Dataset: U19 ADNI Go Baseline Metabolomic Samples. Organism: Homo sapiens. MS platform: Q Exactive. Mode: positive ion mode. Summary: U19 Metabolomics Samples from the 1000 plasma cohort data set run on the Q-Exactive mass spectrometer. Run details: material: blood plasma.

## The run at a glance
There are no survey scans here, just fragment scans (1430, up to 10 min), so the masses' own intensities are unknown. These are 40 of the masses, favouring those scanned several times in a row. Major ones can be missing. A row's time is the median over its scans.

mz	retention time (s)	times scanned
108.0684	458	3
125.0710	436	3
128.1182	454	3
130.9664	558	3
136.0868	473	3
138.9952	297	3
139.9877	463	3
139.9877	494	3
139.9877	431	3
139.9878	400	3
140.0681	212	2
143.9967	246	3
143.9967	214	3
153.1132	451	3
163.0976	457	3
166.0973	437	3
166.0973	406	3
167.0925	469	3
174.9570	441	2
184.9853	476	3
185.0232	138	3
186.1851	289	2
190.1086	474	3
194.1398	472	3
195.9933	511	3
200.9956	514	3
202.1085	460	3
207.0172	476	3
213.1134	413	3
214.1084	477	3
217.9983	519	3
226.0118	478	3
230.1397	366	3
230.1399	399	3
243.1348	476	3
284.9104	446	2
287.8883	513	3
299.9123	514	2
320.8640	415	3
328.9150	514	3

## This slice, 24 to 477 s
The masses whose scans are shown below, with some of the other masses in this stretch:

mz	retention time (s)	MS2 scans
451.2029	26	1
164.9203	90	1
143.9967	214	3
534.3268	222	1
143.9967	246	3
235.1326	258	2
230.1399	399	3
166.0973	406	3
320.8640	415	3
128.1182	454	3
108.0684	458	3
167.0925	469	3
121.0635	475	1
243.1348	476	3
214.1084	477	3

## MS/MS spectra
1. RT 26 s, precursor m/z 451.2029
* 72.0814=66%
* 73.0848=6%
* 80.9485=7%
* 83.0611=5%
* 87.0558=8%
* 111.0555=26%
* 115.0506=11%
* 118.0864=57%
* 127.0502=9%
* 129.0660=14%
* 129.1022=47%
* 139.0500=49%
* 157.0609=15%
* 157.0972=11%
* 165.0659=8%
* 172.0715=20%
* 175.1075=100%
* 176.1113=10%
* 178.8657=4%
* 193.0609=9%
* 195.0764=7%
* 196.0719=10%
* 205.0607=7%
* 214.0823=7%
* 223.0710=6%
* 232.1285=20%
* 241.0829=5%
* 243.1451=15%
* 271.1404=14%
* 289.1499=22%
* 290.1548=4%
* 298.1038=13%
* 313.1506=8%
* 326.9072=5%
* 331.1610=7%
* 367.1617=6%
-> Best ion formula, uncertain: C17H31N4O10+. Likely class: Carboxylic acids and derivatives.
Annotated peaks: 367.1617: C16H23N4O6+ | 313.1506: C13H21N4O5+ | 289.1499: C11H21N4O5+ | 271.1404: C11H19N4O4+ | 243.1451: C10H19N4O3+ | 241.0829: C10H13N2O5+ | 232.1285: C9H18N3O4+ | 223.0710: C10H11N2O4+ | 214.0823: C8H12N3O4+ | 205.0607: C10H9N2O3+ | 196.0719: C8H10N3O3+ | 195.0764: C9H11N2O3+ | 193.0609: C9H9N2O3+ | 175.1075: C7H15N2O3+ | 172.0715: C6H10N3O3+ | 165.0659: C8H9N2O2+ | 157.0972: C7H13N2O2+ | 157.0609: C6H9N2O3+ | 139.0500: C6H7N2O2+ | 129.1022: C6H13N2O+ | 129.0660: C5H9N2O2+ | 127.0502: C5H7N2O2+ | 118.0864: C5H12NO2+ | 115.0506: C4H7N2O2+ | 111.0555: C5H7N2O+ | 87.0558: C3H7N2O+ | 83.0611: C4H7N2+ | 72.0814: C4H10N+

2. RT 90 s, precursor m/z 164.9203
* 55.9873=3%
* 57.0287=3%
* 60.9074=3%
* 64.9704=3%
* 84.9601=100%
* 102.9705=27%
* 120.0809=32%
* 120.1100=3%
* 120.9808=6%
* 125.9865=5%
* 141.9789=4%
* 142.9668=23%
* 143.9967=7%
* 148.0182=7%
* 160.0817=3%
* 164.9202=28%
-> Reads as inorganic or metal-containing ion.

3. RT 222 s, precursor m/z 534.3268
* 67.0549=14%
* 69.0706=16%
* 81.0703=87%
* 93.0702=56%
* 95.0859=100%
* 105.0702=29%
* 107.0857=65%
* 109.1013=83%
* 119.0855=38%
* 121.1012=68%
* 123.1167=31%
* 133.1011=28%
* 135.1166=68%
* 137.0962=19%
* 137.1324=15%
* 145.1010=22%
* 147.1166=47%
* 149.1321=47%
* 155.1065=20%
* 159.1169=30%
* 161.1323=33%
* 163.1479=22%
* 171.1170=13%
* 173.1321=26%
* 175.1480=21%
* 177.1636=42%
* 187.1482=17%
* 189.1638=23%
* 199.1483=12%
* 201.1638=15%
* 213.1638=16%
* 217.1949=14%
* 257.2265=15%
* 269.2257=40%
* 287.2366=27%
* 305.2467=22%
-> Ion C26H48NO10+, likely [M+NH4]+ of C26H44O10; structure open.
Annotated peaks: 287.2366: C20H31O+ | 269.2257: C20H29+ | 257.2265: C19H29+ | 217.1949: C16H25+ | 213.1638: C16H21+ | 201.1638: C15H21+ | 199.1483: C15H19+ | 189.1638: C14H21+ | 187.1482: C14H19+ | 177.1636: C13H21+ | 175.1480: C13H19+ | 173.1321: C13H17+ | 171.1170: C13H15+ | 163.1479: C12H19+ | 161.1323: C12H17+ | 159.1169: C12H15+ | 155.1065: C9H15O2+ | 149.1321: C11H17+ | 147.1166: C11H15+ | 145.1010: C11H13+ | 137.1324: C10H17+ | 137.0962: C9H13O+ | 135.1166: C10H15+ | 133.1011: C10H13+ | 123.1167: C9H15+ | 121.1012: C9H13+ | 119.0855: C9H11+ | 109.1013: C8H13+ | 107.0857: C8H11+ | 105.0702: C8H9+ | 95.0859: C7H11+ | 93.0702: C7H9+ | 81.0703: C6H9+ | 69.0706: C5H9+ | 67.0549: C5H7+

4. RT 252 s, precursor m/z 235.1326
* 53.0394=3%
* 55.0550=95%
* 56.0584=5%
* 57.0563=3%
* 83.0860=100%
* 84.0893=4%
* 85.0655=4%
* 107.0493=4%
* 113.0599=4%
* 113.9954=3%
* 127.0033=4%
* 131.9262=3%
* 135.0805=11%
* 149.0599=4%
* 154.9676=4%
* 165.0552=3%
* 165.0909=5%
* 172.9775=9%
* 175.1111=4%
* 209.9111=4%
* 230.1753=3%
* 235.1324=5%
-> Composition C14H19O3+; not identified further.
Annotated peaks: 235.1324: C14H19O3+ (precursor) | 175.1111: C12H15O+ (loss of C2H4O2) | 165.0909: C10H13O2+ (loss of C4H6O) | 149.0599: C9H9O2+ (loss of C5H10O) | 135.0805: C9H11O+ | 113.0599: C6H9O2+ | 85.0655: C5H9O+ | 83.0860: C6H11+ | 55.0550: C4H7+

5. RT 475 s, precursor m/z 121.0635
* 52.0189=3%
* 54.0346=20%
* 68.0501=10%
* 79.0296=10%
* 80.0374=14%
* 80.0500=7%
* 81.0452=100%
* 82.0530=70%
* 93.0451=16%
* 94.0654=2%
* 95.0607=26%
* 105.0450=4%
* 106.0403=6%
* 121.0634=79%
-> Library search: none. Formula: undetermined. Fragments with one fitting formula: 106.0403 C5H4N3+, 93.0451 C5H5N2+, 81.0452 C4H5N2+, 80.0500 C5H6N+.

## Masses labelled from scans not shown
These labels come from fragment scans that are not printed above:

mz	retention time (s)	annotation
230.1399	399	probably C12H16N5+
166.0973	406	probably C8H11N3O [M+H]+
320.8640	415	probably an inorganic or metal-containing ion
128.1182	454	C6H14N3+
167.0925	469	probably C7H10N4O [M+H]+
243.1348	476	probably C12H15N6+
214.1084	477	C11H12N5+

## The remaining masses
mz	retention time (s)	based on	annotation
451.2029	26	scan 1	tentatively C17H31N4O10+
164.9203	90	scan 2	probably an inorganic or metal-containing ion
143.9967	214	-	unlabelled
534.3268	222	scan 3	probably C26H44O10 [M+NH4]+
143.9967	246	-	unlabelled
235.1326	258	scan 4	C14H19O3+
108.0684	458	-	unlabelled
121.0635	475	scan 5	unlabelled